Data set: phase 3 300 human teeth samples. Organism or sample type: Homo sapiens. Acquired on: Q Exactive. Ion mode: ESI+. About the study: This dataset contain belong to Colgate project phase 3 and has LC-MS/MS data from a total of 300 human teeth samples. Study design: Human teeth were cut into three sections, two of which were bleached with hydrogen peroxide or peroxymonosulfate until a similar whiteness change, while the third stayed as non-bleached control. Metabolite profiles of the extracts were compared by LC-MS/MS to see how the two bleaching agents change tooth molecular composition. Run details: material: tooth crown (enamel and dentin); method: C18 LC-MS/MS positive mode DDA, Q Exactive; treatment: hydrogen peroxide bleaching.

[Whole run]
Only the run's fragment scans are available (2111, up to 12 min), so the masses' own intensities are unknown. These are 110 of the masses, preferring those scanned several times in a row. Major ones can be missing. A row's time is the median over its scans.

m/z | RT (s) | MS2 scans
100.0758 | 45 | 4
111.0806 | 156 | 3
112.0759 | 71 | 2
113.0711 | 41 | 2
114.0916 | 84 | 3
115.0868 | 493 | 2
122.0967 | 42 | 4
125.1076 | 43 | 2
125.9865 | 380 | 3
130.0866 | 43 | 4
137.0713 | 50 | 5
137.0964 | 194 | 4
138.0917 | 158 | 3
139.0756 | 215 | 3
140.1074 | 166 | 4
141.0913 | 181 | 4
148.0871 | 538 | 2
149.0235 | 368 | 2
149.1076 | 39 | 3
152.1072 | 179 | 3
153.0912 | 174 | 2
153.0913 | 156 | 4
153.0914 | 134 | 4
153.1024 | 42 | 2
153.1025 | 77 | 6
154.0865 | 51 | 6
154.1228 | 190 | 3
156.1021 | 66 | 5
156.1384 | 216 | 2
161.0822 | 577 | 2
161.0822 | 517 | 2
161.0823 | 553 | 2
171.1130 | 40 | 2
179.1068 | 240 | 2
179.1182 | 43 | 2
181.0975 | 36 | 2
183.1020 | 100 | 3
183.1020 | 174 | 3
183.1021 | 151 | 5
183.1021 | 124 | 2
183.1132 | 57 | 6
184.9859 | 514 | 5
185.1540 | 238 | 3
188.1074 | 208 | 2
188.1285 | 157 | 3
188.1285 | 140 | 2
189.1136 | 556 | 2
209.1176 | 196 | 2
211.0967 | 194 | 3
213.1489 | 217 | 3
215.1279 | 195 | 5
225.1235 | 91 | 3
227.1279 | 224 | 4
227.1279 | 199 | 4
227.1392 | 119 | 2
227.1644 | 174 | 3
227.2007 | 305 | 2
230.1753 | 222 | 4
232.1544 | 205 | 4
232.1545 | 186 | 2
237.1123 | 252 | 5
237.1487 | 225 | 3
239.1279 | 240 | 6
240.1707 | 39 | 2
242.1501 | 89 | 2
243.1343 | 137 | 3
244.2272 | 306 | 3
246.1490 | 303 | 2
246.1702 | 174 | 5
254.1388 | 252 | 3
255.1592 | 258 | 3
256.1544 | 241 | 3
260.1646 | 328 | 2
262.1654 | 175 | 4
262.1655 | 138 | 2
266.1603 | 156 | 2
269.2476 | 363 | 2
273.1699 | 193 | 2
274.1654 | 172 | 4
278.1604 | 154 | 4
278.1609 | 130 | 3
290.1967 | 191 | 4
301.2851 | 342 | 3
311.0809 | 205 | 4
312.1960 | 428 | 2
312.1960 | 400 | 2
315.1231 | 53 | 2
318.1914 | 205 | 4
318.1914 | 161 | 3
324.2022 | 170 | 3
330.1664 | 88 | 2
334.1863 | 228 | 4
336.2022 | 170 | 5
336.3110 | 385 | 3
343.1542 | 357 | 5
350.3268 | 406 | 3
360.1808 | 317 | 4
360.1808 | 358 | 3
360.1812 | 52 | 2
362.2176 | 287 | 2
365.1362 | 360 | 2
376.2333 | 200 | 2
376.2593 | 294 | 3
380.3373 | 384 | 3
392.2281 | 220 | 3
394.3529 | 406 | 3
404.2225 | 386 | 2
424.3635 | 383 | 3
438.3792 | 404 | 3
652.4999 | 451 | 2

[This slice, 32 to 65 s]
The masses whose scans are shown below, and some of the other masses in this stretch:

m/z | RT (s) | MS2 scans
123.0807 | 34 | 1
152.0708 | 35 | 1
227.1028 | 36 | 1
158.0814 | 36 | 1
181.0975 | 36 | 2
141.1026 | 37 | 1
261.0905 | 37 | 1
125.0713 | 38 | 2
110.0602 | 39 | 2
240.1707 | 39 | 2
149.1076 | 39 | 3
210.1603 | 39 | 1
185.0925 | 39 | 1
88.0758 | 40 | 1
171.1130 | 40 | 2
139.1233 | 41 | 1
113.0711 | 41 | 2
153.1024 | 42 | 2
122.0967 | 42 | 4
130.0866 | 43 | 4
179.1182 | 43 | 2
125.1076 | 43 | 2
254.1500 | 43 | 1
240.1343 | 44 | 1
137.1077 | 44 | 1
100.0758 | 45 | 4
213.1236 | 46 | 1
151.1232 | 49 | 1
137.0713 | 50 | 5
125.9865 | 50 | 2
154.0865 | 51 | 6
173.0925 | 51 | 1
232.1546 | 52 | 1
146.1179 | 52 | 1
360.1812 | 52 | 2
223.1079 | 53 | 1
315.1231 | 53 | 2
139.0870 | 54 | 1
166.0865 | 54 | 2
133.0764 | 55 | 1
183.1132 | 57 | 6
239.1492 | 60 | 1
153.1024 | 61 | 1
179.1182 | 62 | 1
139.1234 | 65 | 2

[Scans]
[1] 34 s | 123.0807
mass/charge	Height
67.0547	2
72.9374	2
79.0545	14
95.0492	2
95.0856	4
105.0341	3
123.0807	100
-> C8H11O+; most likely C8H10O as [M+H]+. No structure assigned. (p = 0.98).
Fragment ions: 123.0807 C8H11O+ precursor; 95.0856 C7H11+ (loss of CO); 95.0492 C6H7O+ (loss of C2H4); 79.0545 C6H7+ (loss of C2H4O); 67.0547 C5H7+ (loss of C3H4O)

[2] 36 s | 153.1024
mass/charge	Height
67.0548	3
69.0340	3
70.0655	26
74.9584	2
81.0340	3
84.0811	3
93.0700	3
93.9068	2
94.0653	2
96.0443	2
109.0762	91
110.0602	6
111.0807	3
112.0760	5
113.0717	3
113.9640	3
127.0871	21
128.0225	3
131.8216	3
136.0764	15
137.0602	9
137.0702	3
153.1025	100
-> The ion is C8H13N2O+. (p = 0.99).
Fragment ions: 153.1025 C8H13N2O+ precursor; 136.0764 C8H10NO+ (loss of NH3); 127.0871 C6H11N2O+ (loss of C2H2); 112.0760 C6H10NO+ (loss of C2H3N); 110.0602 C6H8NO+ (loss of C2H5N); 109.0762 C6H9N2+ (loss of C2H4O); 70.0655 C4H8N+ (loss of C4H5NO)

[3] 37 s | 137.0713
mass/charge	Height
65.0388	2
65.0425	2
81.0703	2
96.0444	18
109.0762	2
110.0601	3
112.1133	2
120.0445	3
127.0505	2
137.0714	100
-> The ion is C7H9N2O+. (p = 0.99).
Fragment ions: 137.0714 C7H9N2O+ precursor; 120.0445 C7H6NO+ (loss of NH3); 110.0601 C6H8NO+ (loss of HCN); 109.0762 C6H9N2+ (loss of CO); 96.0444 C5H6NO+ (loss of C2H3N); 81.0703 C6H9+ (loss of CN2O); 65.0388 C5H5+ (loss of C2H4N2O)

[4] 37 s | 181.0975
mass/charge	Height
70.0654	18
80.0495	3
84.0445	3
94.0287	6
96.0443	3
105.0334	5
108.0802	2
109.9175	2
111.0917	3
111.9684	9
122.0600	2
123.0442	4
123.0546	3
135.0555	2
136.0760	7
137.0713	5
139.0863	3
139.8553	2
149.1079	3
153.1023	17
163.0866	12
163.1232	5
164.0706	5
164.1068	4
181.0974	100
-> The ion is C9H13N2O2+. May be an in-source fragment. (p = 0.99).
Fragment ions: 181.0974 C9H13N2O2+ precursor; 164.0706 C9H10NO2+ (loss of NH3); 163.0866 C9H11N2O+ (loss of H2O); 153.1023 C8H13N2O+ (loss of CO); 139.0863 C7H11N2O+ (loss of C2H2O); 137.0713 C7H9N2O+ (loss of C2H4O); 136.0760 C8H10NO+ (loss of CH3NO); 135.0555 C7H7N2O+ (loss of C2H6O); 123.0546 C6H7N2O+ (loss of C3H6O); 123.0442 C7H7O2+ (loss of C2H6N2); 122.0600 C7H8NO+ (loss of C2H5NO); 111.0917 C6H11N2+ (loss of C3H2O2); 108.0802 C7H10N+ (loss of C2H3NO2); 105.0334 C7H5O+ (loss of C2H8N2O); 96.0443 C5H6NO+ (loss of C4H7NO); 94.0287 C5H4NO+ (loss of C4H9NO); 84.0445 C4H6NO+ (loss of C5H7NO); 80.0495 C5H6N+; 70.0654 C4H8N+

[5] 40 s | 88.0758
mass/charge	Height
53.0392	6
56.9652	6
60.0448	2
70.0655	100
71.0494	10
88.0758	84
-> The ion is C4H10NO+. May be an in-source fragment. (p = 0.92).
Fragment ions: 88.0758 C4H10NO+ precursor; 71.0494 C4H7O+ (loss of NH3); 70.0655 C4H8N+ (loss of H2O); 53.0392 C4H5+ (loss of H2O + NH3)

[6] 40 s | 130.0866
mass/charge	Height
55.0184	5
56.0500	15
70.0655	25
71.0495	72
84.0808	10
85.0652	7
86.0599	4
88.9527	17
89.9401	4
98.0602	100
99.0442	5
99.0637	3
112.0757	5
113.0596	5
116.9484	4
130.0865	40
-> C6H12NO2+; most likely C6H11NO2 as [M+H]+. No structure assigned. (p = 0.77).
Fragment ions: 130.0865 C6H12NO2+ precursor; 113.0596 C6H9O2+ (loss of NH3); 112.0757 C6H10NO+ (loss of H2O); 99.0442 C5H7O2+ (loss of CH5N); 98.0602 C5H8NO+ (loss of CH4O); 85.0652 C5H9O+ (loss of CH3NO); 84.0808 C5H10N+ (loss of CH2O2); 71.0495 C4H7O+ (loss of C2H5NO); 70.0655 C4H8N+ (loss of C2H4O2); 56.0500 C3H6N+ (loss of C3H6O2); 55.0184 C3H3O+ (loss of C3H9NO)

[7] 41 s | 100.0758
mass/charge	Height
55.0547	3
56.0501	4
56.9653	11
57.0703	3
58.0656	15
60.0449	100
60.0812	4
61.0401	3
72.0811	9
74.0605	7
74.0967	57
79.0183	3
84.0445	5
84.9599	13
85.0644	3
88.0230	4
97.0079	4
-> The ion is C5H10NO+. (p = 0.97).
Fragment ions: 84.0445 C4H6NO+ (loss of CH4); 74.0605 C3H8NO+ (loss of C2H2); 72.0811 C4H10N+ (loss of CO); 60.0449 C2H6NO+ (loss of C3H4); 58.0656 C3H8N+ (loss of C2H2O)

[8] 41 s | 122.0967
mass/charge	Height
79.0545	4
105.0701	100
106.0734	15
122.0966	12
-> The ion is C8H12N+. (p = 1.00). Class: Benzene and substituted derivatives.
Fragment ions: 122.0966 C8H12N+ precursor; 105.0701 C8H9+ (loss of NH3)

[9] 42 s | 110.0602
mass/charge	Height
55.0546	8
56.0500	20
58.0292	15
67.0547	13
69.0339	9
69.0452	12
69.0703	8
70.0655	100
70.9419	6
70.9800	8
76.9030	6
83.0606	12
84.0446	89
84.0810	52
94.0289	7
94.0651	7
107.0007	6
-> The ion is C6H8NO+. (p = 1.00).
Fragment ions: 94.0289 C5H4NO+ (loss of CH4); 84.0446 C4H6NO+ (loss of C2H2); 69.0339 C4H5O+ (loss of C2H3N); 67.0547 C5H7+ (loss of HNCO); 58.0292 C2H4NO+ (loss of C4H4); 56.0500 C3H6N+ (loss of C3H2O); 55.0546 C4H7+ (loss of C2HNO)

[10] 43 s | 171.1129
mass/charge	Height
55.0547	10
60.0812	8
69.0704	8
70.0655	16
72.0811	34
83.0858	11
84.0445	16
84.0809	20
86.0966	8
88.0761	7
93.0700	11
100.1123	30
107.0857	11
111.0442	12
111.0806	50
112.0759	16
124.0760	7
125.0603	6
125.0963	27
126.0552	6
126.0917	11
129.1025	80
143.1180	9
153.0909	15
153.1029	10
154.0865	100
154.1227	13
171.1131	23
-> The ion is C8H15N2O2+. (p = 1.00).
Fragment ions: 171.1131 C8H15N2O2+ precursor; 154.0865 C8H12NO2+ (loss of NH3); 153.1029 C8H13N2O+ (loss of H2O); 143.1180 C7H15N2O+ (loss of CO); 129.1025 C6H13N2O+ (loss of C2H2O); 126.0917 C7H12NO+ (loss of CH3NO); 126.0552 C6H8NO2+ (loss of C2H7N); 125.0603 C7H9O2+ (loss of CH6N2); 124.0760 C7H10NO+ (loss of CH5NO); 112.0759 C6H10NO+ (loss of C2H5NO); 111.0806 C7H11O+ (loss of CH4N2O); 111.0442 C6H7O2+ (loss of C2H8N2); 100.1123 C6H14N+ (loss of C2HNO2); 93.0700 C7H9+ (loss of CH6N2O2); 88.0761 C4H10NO+ (loss of C4H5NO); 86.0966 C5H12N+ (loss of C3H3NO2); 84.0809 C5H10N+ (loss of C3H5NO2); 84.0445 C4H6NO+ (loss of C4H9NO); 83.0858 C6H11+ (loss of C2H4N2O2); 72.0811 C4H10N+ (loss of C4H5NO2); 70.0655 C4H8N+; 69.0704 C5H9+; 60.0812 C3H10N+; 55.0547 C4H7+

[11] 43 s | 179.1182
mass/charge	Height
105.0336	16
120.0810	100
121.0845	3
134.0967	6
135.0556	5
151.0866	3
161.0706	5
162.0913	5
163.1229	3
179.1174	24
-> The ion is C10H15N2O+. (p = 1.00).
Fragment ions: 179.1174 C10H15N2O+ precursor; 162.0913 C10H12NO+ (loss of NH3); 135.0556 C7H7N2O+ (loss of C3H8); 134.0967 C9H12N+ (loss of CH3NO); 120.0810 C8H10N+ (loss of C2H5NO); 105.0336 C7H5O+ (loss of C3H10N2)

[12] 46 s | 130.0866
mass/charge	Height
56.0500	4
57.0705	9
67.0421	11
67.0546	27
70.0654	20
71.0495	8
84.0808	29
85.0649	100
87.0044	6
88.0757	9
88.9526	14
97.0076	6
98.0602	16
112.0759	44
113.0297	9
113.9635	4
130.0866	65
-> C6H12NO2+; most likely C6H11NO2 as [M+H]+. No structure assigned. (p = 0.85).
Fragment ions: 130.0866 C6H12NO2+ precursor; 112.0759 C6H10NO+ (loss of H2O); 98.0602 C5H8NO+ (loss of CH4O); 88.0757 C4H10NO+ (loss of C2H2O); 85.0649 C5H9O+ (loss of CH3NO); 84.0808 C5H10N+ (loss of CH2O2); 71.0495 C4H7O+ (loss of C2H5NO); 70.0654 C4H8N+ (loss of C2H4O2); 67.0546 C5H7+ (loss of CH5NO2); 57.0705 C4H9+ (loss of C2H3NO2); 56.0500 C3H6N+ (loss of C3H6O2)

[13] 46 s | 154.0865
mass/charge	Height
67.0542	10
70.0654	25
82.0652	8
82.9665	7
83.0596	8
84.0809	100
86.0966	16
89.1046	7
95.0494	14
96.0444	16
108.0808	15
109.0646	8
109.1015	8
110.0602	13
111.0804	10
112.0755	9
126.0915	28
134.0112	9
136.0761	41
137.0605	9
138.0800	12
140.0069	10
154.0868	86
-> The ion is C8H12NO2+. (p = 1.00).
Fragment ions: 154.0868 C8H12NO2+ precursor; 137.0605 C8H9O2+ (loss of NH3); 136.0761 C8H10NO+ (loss of H2O); 126.0915 C7H12NO+ (loss of CO); 112.0755 C6H10NO+ (loss of C2H2O); 111.0804 C7H11O+ (loss of HNCO); 110.0602 C6H8NO+ (loss of C2H4O); 109.0646 C7H9O+ (loss of CH3NO); 108.0808 C7H10N+ (loss of CH2O2); 96.0444 C5H6NO+ (loss of C3H6O); 95.0494 C6H7O+ (loss of C2H5NO); 84.0809 C5H10N+ (loss of C3H2O2); 82.0652 C5H8N+ (loss of C3H4O2); 70.0654 C4H8N+ (loss of C4H4O2); 67.0542 C5H7+ (loss of C3H5NO2)

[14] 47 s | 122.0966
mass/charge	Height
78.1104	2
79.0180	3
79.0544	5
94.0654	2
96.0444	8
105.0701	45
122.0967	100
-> The ion is C8H12N+. (p = 1.00). Class: Benzene and substituted derivatives.
Fragment ions: 122.0967 C8H12N+ precursor; 105.0701 C8H9+ (loss of NH3); 94.0654 C6H8N+ (loss of C2H4); 79.0544 C6H7+ (loss of C2H5N)

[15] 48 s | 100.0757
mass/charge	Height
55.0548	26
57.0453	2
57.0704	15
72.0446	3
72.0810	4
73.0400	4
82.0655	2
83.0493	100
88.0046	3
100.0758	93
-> The ion is C5H10NO+. (p = 1.00).
Fragment ions: 100.0758 C5H10NO+ precursor; 83.0493 C5H7O+ (loss of NH3); 57.0704 C4H9+ (loss of HNCO); 55.0548 C4H7+ (loss of CH3NO)

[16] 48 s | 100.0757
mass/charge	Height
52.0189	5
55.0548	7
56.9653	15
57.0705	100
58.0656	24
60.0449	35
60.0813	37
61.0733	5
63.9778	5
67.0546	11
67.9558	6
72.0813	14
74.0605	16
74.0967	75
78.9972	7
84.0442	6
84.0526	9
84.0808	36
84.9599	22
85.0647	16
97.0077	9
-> The ion is C5H10NO+. (p = 0.99).
Fragment ions: 84.0442 C4H6NO+ (loss of CH4); 74.0605 C3H8NO+ (loss of C2H2); 72.0813 C4H10N+ (loss of CO); 60.0449 C2H6NO+ (loss of C3H4); 58.0656 C3H8N+ (loss of C2H2O); 57.0705 C4H9+ (loss of HNCO); 55.0548 C4H7+ (loss of CH3NO); 52.0189 C3H2N+
Chance of each structure: Butyl isocyanate, CCCCN=C=O as [M+H]+ (15%); Cyclopentenone, O=C1C=CCC1 as [M+NH4]+ (4%); other (81%)

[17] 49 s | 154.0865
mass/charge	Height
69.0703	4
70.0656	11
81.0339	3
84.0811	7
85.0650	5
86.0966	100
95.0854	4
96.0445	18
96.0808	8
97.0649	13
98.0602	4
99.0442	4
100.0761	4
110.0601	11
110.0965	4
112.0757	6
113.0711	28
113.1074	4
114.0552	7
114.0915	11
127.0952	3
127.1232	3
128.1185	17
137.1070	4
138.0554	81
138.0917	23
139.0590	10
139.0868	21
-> The ion is C8H12NO2+. (p = 0.95).
Fragment ions: 138.0554 C7H8NO2+ (loss of CH4); 114.0552 C5H8NO2+ (loss of C3H4); 112.0757 C6H10NO+ (loss of C2H2O); 110.0965 C7H12N+ (loss of CO2); 110.0601 C6H8NO+ (loss of C2H4O); 99.0442 C5H7O2+ (loss of C3H5N); 97.0649 C6H9O+ (loss of C2H3NO); 96.0808 C6H10N+ (loss of C2H2O2); 96.0445 C5H6NO+ (loss of C3H6O); 85.0650 C5H9O+ (loss of C3H3NO); 84.0811 C5H10N+ (loss of C3H2O2); 70.0656 C4H8N+ (loss of C4H4O2)

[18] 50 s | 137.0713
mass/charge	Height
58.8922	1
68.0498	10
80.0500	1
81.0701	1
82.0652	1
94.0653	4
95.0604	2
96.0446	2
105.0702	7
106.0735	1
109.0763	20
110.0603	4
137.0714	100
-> The ion is C7H9N2O+. (p = 0.98).
Fragment ions: 137.0714 C7H9N2O+ precursor; 110.0603 C6H8NO+ (loss of HCN); 109.0763 C6H9N2+ (loss of CO); 96.0446 C5H6NO+ (loss of C2H3N); 95.0604 C5H7N2+ (loss of C2H2O); 94.0653 C6H8N+ (loss of HNCO); 82.0652 C5H8N+ (loss of C2HNO); 81.0701 C6H9+ (loss of CN2O); 80.0500 C5H6N+ (loss of C2H3NO); 68.0498 C4H6N+ (loss of C3H3NO)

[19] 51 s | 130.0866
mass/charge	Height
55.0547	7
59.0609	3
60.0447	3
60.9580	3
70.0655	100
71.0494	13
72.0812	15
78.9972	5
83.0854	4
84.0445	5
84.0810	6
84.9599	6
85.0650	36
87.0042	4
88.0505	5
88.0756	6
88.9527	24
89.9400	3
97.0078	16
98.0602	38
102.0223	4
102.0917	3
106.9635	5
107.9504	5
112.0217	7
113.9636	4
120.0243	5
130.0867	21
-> The ion is C6H12NO2+. May be an in-source fragment. (p = 1.00).
Fragment ions: 130.0867 C6H12NO2+ precursor; 98.0602 C5H8NO+ (loss of CH4O); 88.0756 C4H10NO+ (loss of C2H2O); 85.0650 C5H9O+ (loss of CH3NO); 84.0810 C5H10N+ (loss of CH2O2); 84.0445 C4H6NO+ (loss of C2H6O); 72.0812 C4H10N+ (loss of C2H2O2); 71.0494 C4H7O+ (loss of C2H5NO); 70.0655 C4H8N+ (loss of C2H4O2); 55.0547 C4H7+ (loss of C2H5NO2)

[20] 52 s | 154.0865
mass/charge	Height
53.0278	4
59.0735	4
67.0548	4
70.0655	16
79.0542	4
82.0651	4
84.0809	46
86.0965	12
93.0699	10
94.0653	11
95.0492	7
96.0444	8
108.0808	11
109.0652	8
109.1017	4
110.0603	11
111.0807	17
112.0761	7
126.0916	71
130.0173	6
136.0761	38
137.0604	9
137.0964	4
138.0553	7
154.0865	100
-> The ion is C8H12NO2+. (p = 1.00).
Fragment ions: 154.0865 C8H12NO2+ precursor; 138.0553 C7H8NO2+ (loss of CH4); 137.0604 C8H9O2+ (loss of NH3); 136.0761 C8H10NO+ (loss of H2O); 126.0916 C7H12NO+ (loss of CO); 112.0761 C6H10NO+ (loss of C2H2O); 111.0807 C7H11O+ (loss of HNCO); 110.0603 C6H8NO+ (loss of C2H4O); 109.0652 C7H9O+ (loss of CH3NO); 108.0808 C7H10N+ (loss of CH2O2); 96.0444 C5H6NO+ (loss of C3H6O); 95.0492 C6H7O+ (loss of C2H5NO); 94.0653 C6H8N+ (loss of C2H4O2); 93.0699 C7H9+ (loss of CH3NO2); 84.0809 C5H10N+ (loss of C3H2O2); 82.0651 C5H8N+ (loss of C3H4O2); 79.0542 C6H7+ (loss of C2H5NO2); 70.0655 C4H8N+ (loss of C4H4O2); 67.0548 C5H7+ (loss of C3H5NO2)

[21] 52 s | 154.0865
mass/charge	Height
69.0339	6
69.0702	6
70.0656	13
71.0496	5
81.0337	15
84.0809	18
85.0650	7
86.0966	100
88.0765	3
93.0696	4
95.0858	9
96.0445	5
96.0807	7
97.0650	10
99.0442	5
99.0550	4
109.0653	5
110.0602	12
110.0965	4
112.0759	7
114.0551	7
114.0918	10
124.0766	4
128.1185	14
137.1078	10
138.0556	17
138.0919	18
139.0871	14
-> The ion is C8H12NO2+. (p = 0.92).
Fragment ions: 138.0556 C7H8NO2+ (loss of CH4); 114.0551 C5H8NO2+ (loss of C3H4); 112.0759 C6H10NO+ (loss of C2H2O); 110.0965 C7H12N+ (loss of CO2); 110.0602 C6H8NO+ (loss of C2H4O); 109.0653 C7H9O+ (loss of CH3NO); 99.0442 C5H7O2+ (loss of C3H5N); 97.0650 C6H9O+ (loss of C2H3NO); 96.0807 C6H10N+ (loss of C2H2O2); 96.0445 C5H6NO+ (loss of C3H6O); 95.0858 C7H11+ (loss of CHNO2); 85.0650 C5H9O+ (loss of C3H3NO); 84.0809 C5H10N+ (loss of C3H2O2); 81.0337 C5H5O+ (loss of C3H7NO); 71.0496 C4H7O+ (loss of C4H5NO); 70.0656 C4H8N+ (loss of C4H4O2); 69.0702 C5H9+ (loss of C3H3NO2); 69.0339 C4H5O+ (loss of C4H7NO)

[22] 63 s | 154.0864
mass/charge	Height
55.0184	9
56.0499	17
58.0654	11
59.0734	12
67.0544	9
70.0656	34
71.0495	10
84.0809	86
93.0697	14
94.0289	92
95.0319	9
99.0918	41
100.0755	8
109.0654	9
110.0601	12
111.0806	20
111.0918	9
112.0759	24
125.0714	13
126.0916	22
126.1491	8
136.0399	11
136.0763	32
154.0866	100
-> The ion is C8H12NO2+. (p = 0.99).
Fragment ions: 154.0866 C8H12NO2+ precursor; 136.0763 C8H10NO+ (loss of H2O); 126.0916 C7H12NO+ (loss of CO); 112.0759 C6H10NO+ (loss of C2H2O); 111.0806 C7H11O+ (loss of HNCO); 110.0601 C6H8NO+ (loss of C2H4O); 109.0654 C7H9O+ (loss of CH3NO); 100.0755 C5H10NO+ (loss of C3H2O); 94.0289 C5H4NO+ (loss of C3H8O); 93.0697 C7H9+ (loss of CH3NO2); 84.0809 C5H10N+ (loss of C3H2O2); 71.0495 C4H7O+ (loss of C4H5NO); 70.0656 C4H8N+ (loss of C4H4O2); 67.0544 C5H7+ (loss of C3H5NO2); 58.0654 C3H8N+ (loss of C5H4O2); 56.0499 C3H6N+ (loss of C5H6O2); 55.0184 C3H3O+ (loss of C5H9NO)

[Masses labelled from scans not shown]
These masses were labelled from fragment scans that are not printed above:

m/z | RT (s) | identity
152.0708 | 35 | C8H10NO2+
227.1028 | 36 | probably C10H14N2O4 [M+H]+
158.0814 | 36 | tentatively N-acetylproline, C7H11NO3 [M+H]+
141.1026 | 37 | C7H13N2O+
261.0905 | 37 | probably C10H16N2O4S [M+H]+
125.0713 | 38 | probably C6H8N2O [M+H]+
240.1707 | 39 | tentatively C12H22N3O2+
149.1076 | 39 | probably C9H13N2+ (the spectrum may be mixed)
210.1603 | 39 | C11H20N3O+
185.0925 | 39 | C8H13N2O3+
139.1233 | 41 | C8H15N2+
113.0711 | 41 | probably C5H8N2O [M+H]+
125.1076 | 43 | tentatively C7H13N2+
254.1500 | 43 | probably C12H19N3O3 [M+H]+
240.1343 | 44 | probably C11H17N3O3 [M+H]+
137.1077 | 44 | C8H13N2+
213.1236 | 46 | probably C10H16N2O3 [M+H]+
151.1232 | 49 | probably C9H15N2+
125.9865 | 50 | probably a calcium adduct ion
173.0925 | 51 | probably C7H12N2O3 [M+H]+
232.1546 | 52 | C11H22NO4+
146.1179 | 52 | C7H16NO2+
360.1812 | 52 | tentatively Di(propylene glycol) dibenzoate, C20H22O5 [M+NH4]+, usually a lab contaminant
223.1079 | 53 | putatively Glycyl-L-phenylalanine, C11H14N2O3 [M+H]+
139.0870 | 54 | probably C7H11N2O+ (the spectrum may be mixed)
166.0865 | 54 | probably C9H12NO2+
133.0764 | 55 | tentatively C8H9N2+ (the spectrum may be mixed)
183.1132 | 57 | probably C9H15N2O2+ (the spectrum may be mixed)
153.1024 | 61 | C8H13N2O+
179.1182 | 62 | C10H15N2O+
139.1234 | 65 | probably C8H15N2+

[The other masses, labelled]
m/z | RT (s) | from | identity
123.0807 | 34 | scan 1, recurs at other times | probably C8H10O [M+H]+ (perhaps background, or a peak's tail)
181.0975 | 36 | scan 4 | C9H13N2O2+
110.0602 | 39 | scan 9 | C6H8NO+
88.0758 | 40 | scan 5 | C4H10NO+
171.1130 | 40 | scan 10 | C8H15N2O2+
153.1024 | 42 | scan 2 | C8H13N2O+
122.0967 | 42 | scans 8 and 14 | C8H12N+
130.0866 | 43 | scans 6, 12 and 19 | probably C6H11NO2 [M+H]+
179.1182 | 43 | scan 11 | C10H15N2O+
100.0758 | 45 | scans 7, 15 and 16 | C5H10NO+
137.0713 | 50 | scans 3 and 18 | C7H9N2O+
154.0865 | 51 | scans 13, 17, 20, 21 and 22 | C8H12NO2+
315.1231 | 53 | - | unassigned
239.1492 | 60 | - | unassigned